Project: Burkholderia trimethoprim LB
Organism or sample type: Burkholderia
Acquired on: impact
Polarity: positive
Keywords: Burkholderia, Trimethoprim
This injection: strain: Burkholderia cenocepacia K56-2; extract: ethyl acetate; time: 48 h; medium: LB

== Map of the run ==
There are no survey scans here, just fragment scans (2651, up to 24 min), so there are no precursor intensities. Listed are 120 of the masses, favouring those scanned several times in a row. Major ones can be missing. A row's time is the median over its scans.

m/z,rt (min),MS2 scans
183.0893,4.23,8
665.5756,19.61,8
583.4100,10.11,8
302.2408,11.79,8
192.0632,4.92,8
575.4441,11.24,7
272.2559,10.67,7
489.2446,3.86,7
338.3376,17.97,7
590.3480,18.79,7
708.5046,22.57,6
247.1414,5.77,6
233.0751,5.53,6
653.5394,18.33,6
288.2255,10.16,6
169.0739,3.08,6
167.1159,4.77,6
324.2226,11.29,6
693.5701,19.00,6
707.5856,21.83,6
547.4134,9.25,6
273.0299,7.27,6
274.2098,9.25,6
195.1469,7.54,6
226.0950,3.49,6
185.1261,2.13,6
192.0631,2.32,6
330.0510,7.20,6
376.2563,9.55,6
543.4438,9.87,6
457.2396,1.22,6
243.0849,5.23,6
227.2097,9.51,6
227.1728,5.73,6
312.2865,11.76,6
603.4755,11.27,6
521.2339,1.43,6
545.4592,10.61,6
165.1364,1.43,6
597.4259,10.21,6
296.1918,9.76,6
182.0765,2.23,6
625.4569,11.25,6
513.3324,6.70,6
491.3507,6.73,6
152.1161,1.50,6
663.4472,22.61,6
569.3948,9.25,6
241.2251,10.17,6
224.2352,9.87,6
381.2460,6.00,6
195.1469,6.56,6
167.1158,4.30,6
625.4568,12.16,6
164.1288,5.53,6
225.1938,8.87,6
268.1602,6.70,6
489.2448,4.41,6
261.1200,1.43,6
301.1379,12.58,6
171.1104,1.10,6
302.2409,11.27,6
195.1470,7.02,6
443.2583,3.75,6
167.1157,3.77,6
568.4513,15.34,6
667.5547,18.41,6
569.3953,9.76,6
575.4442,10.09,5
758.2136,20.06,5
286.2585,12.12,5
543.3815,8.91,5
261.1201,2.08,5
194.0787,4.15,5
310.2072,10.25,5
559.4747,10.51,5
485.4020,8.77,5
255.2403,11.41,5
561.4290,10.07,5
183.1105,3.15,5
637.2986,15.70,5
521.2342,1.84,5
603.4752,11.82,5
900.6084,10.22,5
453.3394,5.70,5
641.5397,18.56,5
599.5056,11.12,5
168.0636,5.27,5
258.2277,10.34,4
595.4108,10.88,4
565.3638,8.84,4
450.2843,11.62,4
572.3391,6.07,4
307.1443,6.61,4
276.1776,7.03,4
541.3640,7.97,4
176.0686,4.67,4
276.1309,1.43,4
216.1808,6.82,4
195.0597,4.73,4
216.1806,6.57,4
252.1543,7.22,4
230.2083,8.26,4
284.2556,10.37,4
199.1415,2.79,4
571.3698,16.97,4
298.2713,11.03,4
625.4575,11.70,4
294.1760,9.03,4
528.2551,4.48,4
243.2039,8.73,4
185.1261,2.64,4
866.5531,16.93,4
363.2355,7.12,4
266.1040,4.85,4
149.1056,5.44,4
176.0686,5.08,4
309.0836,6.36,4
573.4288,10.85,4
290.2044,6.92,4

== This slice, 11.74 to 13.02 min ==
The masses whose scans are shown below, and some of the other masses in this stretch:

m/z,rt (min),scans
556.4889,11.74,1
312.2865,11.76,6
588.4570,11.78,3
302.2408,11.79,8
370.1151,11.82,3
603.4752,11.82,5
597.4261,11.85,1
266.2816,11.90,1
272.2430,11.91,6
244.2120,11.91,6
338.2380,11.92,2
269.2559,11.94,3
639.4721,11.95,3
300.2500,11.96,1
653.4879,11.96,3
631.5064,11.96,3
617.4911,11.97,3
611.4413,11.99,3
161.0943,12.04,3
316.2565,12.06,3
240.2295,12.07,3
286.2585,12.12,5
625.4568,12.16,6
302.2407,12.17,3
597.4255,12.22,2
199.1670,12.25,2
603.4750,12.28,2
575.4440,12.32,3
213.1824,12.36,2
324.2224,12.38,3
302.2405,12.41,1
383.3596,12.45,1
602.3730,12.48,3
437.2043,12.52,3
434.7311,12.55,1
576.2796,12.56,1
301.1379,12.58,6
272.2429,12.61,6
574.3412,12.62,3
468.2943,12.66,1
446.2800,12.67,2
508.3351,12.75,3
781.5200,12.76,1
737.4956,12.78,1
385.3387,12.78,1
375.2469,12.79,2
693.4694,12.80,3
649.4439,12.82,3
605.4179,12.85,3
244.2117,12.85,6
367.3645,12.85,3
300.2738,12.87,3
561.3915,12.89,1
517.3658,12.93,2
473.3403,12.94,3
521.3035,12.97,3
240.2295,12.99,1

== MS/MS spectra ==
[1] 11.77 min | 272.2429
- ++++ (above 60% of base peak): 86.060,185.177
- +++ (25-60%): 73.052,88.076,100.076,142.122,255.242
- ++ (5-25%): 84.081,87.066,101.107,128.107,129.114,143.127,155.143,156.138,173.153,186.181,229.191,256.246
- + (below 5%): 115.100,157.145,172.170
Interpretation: Low-mass fragments fit 101.107 C5H13N2+, 84.081 C5H10N+.

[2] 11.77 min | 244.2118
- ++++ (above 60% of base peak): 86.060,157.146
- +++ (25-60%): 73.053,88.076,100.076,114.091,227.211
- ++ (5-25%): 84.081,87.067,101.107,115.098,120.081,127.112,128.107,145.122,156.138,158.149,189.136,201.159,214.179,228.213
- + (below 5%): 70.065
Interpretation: Low-mass fragments fit 101.107 C5H13N2+.

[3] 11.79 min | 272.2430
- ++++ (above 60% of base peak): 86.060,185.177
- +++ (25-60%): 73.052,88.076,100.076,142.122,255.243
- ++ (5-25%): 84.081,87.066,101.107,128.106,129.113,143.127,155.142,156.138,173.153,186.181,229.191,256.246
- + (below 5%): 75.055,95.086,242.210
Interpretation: Low-mass fragments fit 101.107 C5H13N2+, 84.081 C5H10N+.

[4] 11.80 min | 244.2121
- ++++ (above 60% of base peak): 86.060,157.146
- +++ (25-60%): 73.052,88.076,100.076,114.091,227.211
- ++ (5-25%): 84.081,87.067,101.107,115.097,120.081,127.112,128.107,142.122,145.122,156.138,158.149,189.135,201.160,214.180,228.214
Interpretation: Low-mass fragments fit 101.107 C5H13N2+.

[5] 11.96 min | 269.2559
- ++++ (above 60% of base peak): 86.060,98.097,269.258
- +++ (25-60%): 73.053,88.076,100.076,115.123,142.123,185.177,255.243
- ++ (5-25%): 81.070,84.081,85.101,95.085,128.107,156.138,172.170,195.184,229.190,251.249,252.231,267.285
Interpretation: The ion is C16H33N2O+. Confidence 0.93.
Peak formulas, by exact mass: 81.070: C6H9+ (C10H24N2O lost) | 84.081: C5H10N+ (C11H23NO lost) | 85.101: C6H13+ (C10H20N2O lost) | 86.060: C4H8NO+ (C12H25N lost) | 88.076: C4H10NO+ (C12H23N lost) | 95.085: C7H11+ (C9H22N2O lost) | 98.097: C6H12N+ (C10H21NO lost) | 100.076: C5H10NO+ (C11H23N lost) | 115.123: C6H15N2+ (C10H18O lost) | 128.107: C7H14NO+ (C9H19N lost) | 142.123: C8H16NO+ (C8H17N lost) | 156.138: C9H18NO+ (C7H15N lost) | 172.170: C10H22NO+ (C6H11N lost) | 195.184: C12H23N2+ (C4H10O lost) | 251.249: C16H31N2+ (H2O lost) | 252.231: C16H30NO+ (NH3 lost) | 255.243: C15H31N2O+ (CH2 lost) | 269.258: C16H33N2O+ (precursor)

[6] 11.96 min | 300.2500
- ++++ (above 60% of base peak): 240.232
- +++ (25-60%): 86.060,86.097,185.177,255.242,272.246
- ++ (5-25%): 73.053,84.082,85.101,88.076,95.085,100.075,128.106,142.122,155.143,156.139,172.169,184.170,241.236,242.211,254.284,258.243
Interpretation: The ion is C17H34NO3+. Confidence 0.99.
Peak formulas, by exact mass: 84.082: C5H10N+ | 85.101: C6H13+ | 86.060: C4H8NO+ | 86.097: C5H12N+ | 88.076: C4H10NO+ | 95.085: C7H11+ | 100.075: C5H10NO+ | 128.106: C7H14NO+ (C10H20O2 lost) | 142.122: C8H16NO+ (C9H18O2 lost) | 155.143: C10H19O+ (C7H15NO2 lost) | 156.139: C9H18NO+ (C8H16O2 lost) | 172.169: C10H22NO+ (C7H12O2 lost) | 184.170: C11H22NO+ (C6H12O2 lost) | 240.232: C15H30NO+ (C2H4O2 lost) | 242.211: C14H28NO2+ (C3H6O lost) | 258.243: C15H32NO2+ (C2H2O lost)

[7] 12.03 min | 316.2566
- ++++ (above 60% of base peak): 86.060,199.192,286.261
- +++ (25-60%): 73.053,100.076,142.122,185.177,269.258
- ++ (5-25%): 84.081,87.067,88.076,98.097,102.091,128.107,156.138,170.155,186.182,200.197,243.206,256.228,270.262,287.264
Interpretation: C16H34N3O3+; most likely C16H33N3O3 as [M+H]+. No structure assigned. Confidence 0.86.
Peak formulas, by exact mass: 84.081: C5H10N+ | 86.060: C4H8NO+ | 88.076: C4H10NO+ | 98.097: C6H12N+ | 100.076: C5H10NO+ | 102.091: C5H12NO+ | 128.107: C7H14NO+ (C9H20N2O2 lost) | 142.122: C8H16NO+ (C8H18N2O2 lost) | 156.138: C9H18NO+ (C7H16N2O2 lost) | 170.155: C10H20NO+ (C6H14N2O2 lost) | 243.206: C13H27N2O2+ (C3H7NO lost) | 256.228: C15H30NO2+ (CH4N2O lost)

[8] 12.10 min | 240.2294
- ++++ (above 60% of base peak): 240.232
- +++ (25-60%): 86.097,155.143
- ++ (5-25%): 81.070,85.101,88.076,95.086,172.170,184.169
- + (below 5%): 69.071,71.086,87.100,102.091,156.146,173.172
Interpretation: The ion is C15H30NO+. Confidence 1.00. Class: Fatty Acyls.
Peak formulas, by exact mass: 69.071: C5H9+ (C10H21NO lost) | 71.086: C5H11+ (C10H19NO lost) | 81.070: C6H9+ (C9H21NO lost) | 85.101: C6H13+ (C9H17NO lost) | 86.097: C5H12N+ (C10H18O lost) | 88.076: C4H10NO+ (C11H20 lost) | 95.086: C7H11+ (C8H19NO lost) | 102.091: C5H12NO+ (C10H18 lost) | 155.143: C10H19O+ (C5H11N lost) | 172.170: C10H22NO+ (C5H8 lost) | 184.169: C11H22NO+ (C4H8 lost) | 240.232: C15H30NO+ (precursor)
Possible structures for C15H31NO2 [M+H-H2O]+ (probability): N-(4-hydroxypentyl)decanamide, CCCCCCCCCC(=O)NCCCC(C)O: 14% | N-(3-hydroxypentyl)decanamide, CCCCCCCCCC(=O)NCCC(O)CC: 3% | something else: 83%

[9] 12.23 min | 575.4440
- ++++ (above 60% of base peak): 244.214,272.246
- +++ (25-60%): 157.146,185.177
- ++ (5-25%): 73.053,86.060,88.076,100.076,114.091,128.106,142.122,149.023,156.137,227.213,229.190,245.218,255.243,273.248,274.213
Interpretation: Low-mass fragments fit 88.076 C4H10NO+, 86.060 C4H8NO+.

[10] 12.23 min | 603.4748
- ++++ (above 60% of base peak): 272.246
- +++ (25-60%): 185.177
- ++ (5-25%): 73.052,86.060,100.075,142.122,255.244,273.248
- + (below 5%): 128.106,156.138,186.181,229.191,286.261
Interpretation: Ion formula probably C30H63N6O6+. Confidence 0.82.
Peak formulas, by exact mass: 86.060: C4H8NO+ | 100.075: C5H10NO+ | 142.122: C8H16NO+ | 156.138: C9H18NO+ | 255.244: C15H31N2O+
Possible structures for C15H31N3O3 [2M+H]+ (probability): CCCCCCCCCC(=O)NCC(C(C)C)[N+]([O-])=NO (in silico): 21% | something else: 79%

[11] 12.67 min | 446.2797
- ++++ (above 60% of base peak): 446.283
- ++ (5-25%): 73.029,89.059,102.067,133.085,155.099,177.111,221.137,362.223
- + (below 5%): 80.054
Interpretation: Low-mass fragments fit 89.059 C4H9O2+, 73.029 C3H5O2+.

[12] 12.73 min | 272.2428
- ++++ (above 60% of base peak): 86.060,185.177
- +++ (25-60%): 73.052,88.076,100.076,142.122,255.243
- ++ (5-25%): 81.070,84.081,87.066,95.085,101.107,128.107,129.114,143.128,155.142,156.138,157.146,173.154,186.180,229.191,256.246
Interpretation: Low-mass fragments fit 101.107 C5H13N2+, 84.081 C5H10N+.

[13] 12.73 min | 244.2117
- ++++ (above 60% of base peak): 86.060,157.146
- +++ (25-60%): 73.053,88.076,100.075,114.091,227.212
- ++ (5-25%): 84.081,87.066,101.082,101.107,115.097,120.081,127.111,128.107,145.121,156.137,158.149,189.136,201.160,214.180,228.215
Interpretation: Low-mass fragments fit 101.107 C5H13N2+, 84.081 C5H10N+.

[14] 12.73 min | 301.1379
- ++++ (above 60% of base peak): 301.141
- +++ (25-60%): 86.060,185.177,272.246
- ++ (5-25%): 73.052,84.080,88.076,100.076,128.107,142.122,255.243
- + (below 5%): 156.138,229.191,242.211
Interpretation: Low-mass fragments fit 88.076 C4H10NO+, 86.060 C4H8NO+, 84.080 C5H10N+.

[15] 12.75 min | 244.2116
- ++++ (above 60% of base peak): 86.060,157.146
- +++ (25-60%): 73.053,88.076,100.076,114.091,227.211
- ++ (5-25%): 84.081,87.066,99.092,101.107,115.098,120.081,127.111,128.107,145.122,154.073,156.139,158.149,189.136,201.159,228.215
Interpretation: Low-mass fragments fit 101.107 C5H13N2+, 99.092 C5H11N2+.

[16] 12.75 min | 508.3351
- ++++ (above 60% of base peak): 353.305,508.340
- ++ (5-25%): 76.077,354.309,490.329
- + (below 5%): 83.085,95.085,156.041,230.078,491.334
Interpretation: C25H51NO7P+; most likely C25H50NO7P as [M+H]+. No structure assigned. Confidence 0.80.
Peak formulas, by exact mass: 76.077: C3H10NO+ | 83.085: C6H11+ | 95.085: C7H11+ | 156.041: C3H11NO4P+ | 230.078: C6H17NO6P+ | 353.305: C22H41O3+ (C3H10NO4P lost) | 490.329: C25H49NO6P+ (H2O lost) | 508.340: C25H51NO7P+ (precursor)
Possible structures for C25H50NO7P [M+H]+ (probability): CCCCCCCCCC=CCCCCCCCC(=O)OCC(O)COP(=O)(O)OCCNC (in silico): 15% | CCCCCCC1CC1CCCCCCCCCC(=O)OCC(O)COP(=O)(O)OCCNC (in silico): 4% | something else: 81%

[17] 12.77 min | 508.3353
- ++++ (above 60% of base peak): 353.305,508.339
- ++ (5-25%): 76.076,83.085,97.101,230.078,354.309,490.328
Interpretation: C25H51NO7P+; most likely C25H50NO7P as [M+H]+. No structure assigned. Confidence 0.80. Class: Glycerophospholipids.
Peak formulas, by exact mass: 76.076: C3H10NO+ | 83.085: C6H11+ | 97.101: C7H13+ | 230.078: C6H17NO6P+ | 353.305: C22H41O3+ (C3H10NO4P lost) | 490.328: C25H49NO6P+ (H2O lost) | 508.339: C25H51NO7P+ (precursor)
Possible structures for C25H50NO7P [M+H]+ (probability): CCCCCCCCCC=CCCCCCCCC(=O)OCC(O)COP(=O)(O)OCCNC (in silico): 15% | CCCCCCC1CC1CCCCCCCCCC(=O)OCC(O)COP(=O)(O)OCCNC (in silico): 4% | something else: 81%

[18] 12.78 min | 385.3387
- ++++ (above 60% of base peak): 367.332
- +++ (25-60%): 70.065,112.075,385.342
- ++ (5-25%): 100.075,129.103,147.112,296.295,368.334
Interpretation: C22H45N2O3+; most likely C22H44N2O3 as [M+H]+. No structure assigned. Confidence 0.95.
Peak formulas, by exact mass: 70.065: C4H8N+ | 100.075: C5H10NO+ | 112.075: C6H10NO+ | 129.103: C6H13N2O+ | 147.112: C6H15N2O2+ | 296.295: C19H38NO+ (C3H7NO2 lost) | 367.332: C22H43N2O2+ (H2O lost) | 385.342: C22H45N2O3+ (precursor)

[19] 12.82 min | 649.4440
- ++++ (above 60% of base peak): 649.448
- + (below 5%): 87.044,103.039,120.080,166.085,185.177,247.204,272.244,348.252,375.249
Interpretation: Low-mass fragments fit 103.039 C4H7O3+, 87.044 C4H7O2+.

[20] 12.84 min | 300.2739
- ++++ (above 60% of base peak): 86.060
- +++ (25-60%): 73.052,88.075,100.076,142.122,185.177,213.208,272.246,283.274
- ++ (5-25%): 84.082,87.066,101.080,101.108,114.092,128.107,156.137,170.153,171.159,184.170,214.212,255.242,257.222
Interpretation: Low-mass fragments fit 101.108 C5H13N2+, 88.075 C4H10NO+, 86.060 C4H8NO+, 84.082 C5H10N+.

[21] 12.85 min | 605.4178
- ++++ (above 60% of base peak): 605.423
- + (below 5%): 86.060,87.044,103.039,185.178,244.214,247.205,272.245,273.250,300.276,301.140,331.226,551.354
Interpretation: Ion formula probably C30H62NaO10+. This ion alone may not settle the call. Confidence 0.63.
Peak formulas, by exact mass: 87.044: C4H7O2+ | 103.039: C4H7O3+ | 605.423: C30H62NaO10+ (precursor)

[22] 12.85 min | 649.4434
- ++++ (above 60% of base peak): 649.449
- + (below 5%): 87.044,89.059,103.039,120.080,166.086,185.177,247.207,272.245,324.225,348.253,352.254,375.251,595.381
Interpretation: Low-mass fragments fit 103.039 C4H7O3+, 89.059 C4H9O2+, 87.044 C4H7O2+.

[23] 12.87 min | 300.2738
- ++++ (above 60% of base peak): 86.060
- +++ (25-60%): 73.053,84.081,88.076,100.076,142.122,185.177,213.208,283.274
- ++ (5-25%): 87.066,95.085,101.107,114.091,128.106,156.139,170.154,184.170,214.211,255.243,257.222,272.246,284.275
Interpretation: Low-mass fragments fit 101.107 C5H13N2+, 88.076 C4H10NO+, 86.060 C4H8NO+, 84.081 C5H10N+.

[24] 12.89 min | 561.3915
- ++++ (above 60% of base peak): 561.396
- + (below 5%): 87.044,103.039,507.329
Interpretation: [M+Na]+ of C28H58O9; a weak lead is Octaethylene glycol monododecyl ether, CCCCCCCCCCCCOCCOCCOCCOCCOCCOCCOCCOCCO or something close to it. This ion alone may not settle the call. Confidence 0.65.
Peak formulas, by exact mass: 87.044: C4H7O2+ | 103.039: C4H7O3+ | 561.396: C28H58NaO9+ (precursor)

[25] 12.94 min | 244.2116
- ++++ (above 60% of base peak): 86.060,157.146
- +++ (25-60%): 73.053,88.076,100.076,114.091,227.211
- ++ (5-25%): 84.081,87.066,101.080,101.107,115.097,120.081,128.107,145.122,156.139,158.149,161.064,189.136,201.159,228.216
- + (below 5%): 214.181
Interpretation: Low-mass fragments fit 101.107 C5H13N2+, 84.081 C5H10N+.

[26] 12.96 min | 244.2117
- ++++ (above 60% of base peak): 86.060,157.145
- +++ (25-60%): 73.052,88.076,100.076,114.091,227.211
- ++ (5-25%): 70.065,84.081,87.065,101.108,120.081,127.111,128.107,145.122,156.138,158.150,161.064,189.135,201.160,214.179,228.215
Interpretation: Low-mass fragments fit 101.108 C5H13N2+, 84.081 C5H10N+, 70.065 C4H8N+.

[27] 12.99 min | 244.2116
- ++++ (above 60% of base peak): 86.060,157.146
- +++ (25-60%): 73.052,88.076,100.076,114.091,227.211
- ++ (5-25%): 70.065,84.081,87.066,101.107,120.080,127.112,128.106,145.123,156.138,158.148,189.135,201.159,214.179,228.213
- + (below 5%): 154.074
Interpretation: Low-mass fragments fit 101.107 C5H13N2+, 84.081 C5H10N+.

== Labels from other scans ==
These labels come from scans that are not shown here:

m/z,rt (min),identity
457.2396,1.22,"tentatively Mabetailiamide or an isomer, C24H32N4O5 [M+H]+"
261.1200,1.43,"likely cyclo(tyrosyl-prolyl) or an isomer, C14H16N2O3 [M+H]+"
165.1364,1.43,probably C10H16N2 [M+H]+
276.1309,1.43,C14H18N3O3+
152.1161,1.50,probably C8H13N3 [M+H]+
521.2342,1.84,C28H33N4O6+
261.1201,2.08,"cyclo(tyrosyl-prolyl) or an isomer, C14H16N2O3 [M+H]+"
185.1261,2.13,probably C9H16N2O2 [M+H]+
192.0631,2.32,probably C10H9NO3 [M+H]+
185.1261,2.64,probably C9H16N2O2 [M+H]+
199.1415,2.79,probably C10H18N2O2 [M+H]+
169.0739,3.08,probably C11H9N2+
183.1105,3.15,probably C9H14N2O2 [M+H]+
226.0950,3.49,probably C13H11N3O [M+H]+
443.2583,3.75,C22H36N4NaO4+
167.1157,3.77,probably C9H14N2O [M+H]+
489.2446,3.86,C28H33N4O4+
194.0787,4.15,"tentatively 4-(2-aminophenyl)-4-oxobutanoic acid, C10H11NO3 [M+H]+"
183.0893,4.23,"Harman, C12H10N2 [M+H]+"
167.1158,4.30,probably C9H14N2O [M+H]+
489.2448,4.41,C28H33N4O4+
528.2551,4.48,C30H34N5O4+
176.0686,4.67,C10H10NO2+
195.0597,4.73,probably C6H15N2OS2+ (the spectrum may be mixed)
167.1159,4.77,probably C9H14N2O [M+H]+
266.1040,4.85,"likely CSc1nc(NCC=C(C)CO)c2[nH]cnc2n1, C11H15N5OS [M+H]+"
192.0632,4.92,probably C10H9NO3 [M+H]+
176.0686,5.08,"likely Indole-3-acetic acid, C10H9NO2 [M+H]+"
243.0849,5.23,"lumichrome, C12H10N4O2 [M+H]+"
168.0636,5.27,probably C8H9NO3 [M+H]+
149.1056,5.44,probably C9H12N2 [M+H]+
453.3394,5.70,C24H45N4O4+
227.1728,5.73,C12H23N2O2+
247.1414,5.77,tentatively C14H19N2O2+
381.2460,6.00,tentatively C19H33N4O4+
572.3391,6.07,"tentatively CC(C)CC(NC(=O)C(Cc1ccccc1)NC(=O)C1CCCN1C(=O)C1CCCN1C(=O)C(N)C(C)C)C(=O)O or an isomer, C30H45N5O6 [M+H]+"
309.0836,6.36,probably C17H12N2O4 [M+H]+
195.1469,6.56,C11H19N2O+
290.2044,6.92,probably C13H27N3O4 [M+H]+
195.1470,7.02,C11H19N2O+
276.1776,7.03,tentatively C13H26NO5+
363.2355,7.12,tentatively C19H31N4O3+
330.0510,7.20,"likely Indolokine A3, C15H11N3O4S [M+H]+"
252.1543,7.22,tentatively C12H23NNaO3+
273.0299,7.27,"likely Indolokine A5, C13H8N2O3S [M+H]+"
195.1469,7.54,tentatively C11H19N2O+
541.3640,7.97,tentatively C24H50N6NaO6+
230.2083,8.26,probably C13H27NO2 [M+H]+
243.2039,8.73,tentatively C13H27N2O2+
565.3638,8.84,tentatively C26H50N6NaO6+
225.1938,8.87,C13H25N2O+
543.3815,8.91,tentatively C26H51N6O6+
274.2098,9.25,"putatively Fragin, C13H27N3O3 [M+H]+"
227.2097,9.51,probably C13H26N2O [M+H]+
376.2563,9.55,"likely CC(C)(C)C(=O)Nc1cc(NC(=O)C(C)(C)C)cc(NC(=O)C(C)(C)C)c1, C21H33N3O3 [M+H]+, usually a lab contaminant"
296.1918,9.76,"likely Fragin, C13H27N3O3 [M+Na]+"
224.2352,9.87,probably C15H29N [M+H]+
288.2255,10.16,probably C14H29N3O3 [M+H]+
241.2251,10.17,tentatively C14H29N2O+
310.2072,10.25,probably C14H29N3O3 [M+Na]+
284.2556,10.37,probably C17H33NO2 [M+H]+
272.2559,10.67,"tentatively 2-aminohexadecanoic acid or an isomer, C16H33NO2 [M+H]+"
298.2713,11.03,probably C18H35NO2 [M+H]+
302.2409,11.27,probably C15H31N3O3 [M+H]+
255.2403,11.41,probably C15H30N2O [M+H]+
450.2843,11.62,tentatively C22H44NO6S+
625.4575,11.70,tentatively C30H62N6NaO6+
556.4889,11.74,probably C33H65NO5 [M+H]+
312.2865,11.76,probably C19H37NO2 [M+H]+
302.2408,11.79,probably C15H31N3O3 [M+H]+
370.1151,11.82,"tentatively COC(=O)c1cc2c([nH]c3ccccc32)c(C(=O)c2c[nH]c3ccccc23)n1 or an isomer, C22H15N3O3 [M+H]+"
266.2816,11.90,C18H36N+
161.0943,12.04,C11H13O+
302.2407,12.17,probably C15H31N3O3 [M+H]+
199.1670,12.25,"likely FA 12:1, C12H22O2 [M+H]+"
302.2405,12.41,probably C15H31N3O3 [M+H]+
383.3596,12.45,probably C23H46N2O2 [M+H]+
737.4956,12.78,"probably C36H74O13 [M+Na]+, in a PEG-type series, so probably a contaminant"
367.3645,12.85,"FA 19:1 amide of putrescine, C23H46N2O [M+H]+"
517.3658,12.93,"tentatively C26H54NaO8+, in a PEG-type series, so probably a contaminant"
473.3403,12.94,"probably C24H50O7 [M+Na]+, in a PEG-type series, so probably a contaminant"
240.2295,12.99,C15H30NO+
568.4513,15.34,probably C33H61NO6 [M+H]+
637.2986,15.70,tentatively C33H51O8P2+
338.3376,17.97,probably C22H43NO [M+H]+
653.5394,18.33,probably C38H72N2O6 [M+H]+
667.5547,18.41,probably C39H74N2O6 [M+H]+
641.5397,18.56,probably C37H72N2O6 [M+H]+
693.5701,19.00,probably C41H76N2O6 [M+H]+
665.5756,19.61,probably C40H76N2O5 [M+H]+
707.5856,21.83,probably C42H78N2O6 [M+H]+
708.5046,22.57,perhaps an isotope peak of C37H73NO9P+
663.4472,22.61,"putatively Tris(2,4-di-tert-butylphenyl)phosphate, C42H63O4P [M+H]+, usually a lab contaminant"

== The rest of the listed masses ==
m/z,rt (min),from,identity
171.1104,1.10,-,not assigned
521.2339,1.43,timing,probably [2M+H]+ of the molecule that gives 261.1200 (likely cyclo(tyrosyl-prolyl) or an isomer)
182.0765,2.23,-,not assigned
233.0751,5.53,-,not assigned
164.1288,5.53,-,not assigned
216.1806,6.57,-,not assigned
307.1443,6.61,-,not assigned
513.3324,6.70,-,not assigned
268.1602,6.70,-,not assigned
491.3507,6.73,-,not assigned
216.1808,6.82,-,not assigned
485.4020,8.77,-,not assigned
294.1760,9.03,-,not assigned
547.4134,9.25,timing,probably [2M+H]+ of the molecule that gives 274.2098 (putatively Fragin)
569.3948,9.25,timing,probably [2M+Na]+ of the molecule that gives 274.2098 (putatively Fragin)
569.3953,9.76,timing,probably [2M+Na]+ of the molecule that gives 296.1918 (likely Fragin)
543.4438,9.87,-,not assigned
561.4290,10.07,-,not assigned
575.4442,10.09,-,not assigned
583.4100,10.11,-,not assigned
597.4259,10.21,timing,probably [2M+Na]+ of the molecule that gives 288.2255 (C14H29N3O3)
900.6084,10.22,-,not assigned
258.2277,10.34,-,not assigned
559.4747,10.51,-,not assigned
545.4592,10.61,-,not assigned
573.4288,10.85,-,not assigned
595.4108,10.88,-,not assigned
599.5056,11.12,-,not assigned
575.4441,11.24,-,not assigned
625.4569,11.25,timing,probably [2M+Na]+ of the molecule that gives 302.2409 (C15H31N3O3)
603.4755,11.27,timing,probably [2M+H]+ of the molecule that gives 302.2409 (C15H31N3O3)
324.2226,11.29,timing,probably [M+Na]+ of the molecule that gives 302.2409 (C15H31N3O3)
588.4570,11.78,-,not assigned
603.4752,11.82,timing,probably [2M+H]+ of the molecule that gives 302.2408 (C15H31N3O3)
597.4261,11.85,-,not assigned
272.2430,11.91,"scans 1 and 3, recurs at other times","not assigned (perhaps background, or a peak's tail)"
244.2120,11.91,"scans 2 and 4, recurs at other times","not assigned (perhaps background, or a peak's tail)"
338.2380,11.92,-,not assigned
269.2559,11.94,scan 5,C16H33N2O+
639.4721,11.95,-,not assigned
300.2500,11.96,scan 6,C17H34NO3+
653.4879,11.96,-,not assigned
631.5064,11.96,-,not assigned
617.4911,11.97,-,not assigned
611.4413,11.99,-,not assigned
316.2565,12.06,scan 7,probably C16H33N3O3 [M+H]+
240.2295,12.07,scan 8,C15H30NO+
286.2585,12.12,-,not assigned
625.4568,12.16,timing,probably [2M+Na]+ of the molecule that gives 302.2407 (C15H31N3O3)
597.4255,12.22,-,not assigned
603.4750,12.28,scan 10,tentatively C30H63N6O6+
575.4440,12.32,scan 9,not assigned
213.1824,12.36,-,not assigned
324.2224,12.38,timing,probably [M+Na]+ of the molecule that gives 302.2405 (C15H31N3O3)
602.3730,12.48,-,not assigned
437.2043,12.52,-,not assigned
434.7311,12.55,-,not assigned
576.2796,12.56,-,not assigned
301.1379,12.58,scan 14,not assigned
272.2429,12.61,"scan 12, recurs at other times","not assigned (perhaps background, or a peak's tail)"
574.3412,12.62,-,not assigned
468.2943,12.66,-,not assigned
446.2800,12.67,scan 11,not assigned
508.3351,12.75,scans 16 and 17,probably C25H50NO7P [M+H]+
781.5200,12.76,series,"likely a PEG-type polymer or detergent, in a series with steps of C2H4O"
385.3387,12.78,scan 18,probably C22H44N2O3 [M+H]+
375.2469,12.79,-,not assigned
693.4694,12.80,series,"likely a PEG-type polymer or detergent, in a series with steps of C2H4O"
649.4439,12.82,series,"likely a PEG-type polymer or detergent, in a series with steps of C2H4O"
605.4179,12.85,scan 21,"tentatively C30H62NaO10+, in a PEG-type series, so probably a contaminant"
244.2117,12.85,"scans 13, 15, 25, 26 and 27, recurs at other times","not assigned (perhaps background, or a peak's tail)"
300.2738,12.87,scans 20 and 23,not assigned
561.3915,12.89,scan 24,"tentatively Octaethylene glycol monododecyl ether or an isomer, C28H58O9 [M+Na]+, usually a lab contaminant"
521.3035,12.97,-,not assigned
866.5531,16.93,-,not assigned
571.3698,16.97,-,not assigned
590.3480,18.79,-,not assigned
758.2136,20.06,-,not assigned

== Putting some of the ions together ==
- At 1.43 min, 2 masses probably come from one molecule, likely cyclo(tyrosyl-prolyl) or an isomer (C14H16N2O3): 261.1200 [M+H]+ and 521.2339 [2M+H]+.
- At 9.25 min, 3 masses probably come from one molecule, putatively Fragin (C13H27N3O3): 274.2098 [M+H]+, 547.4134 [2M+H]+ and 569.3948 [2M+Na]+.
- At 9.76 min, 2 masses probably come from one molecule, likely Fragin (C13H27N3O3): 296.1918 [M+Na]+ and 569.3953 [2M+Na]+.
- At 10.16 min, 2 masses probably come from one molecule, C14H29N3O3: 288.2255 [M+H]+ and 597.4259 [2M+Na]+.
- At 11.27 min, 4 masses probably come from one molecule, C15H31N3O3: 302.2409 [M+H]+, 324.2226 [M+Na]+, 603.4755 [2M+H]+ and 625.4569 [2M+Na]+.
- At 11.79 min, 2 masses probably come from one molecule, C15H31N3O3: 302.2408 [M+H]+ and 603.4752 [2M+H]+.
- At 12.17 min, 2 masses probably come from one molecule, C15H31N3O3: 302.2407 [M+H]+ and 625.4568 [2M+Na]+.
- At 12.41 min, 2 masses probably come from one molecule, C15H31N3O3: 302.2405 [M+H]+ and 324.2224 [M+Na]+.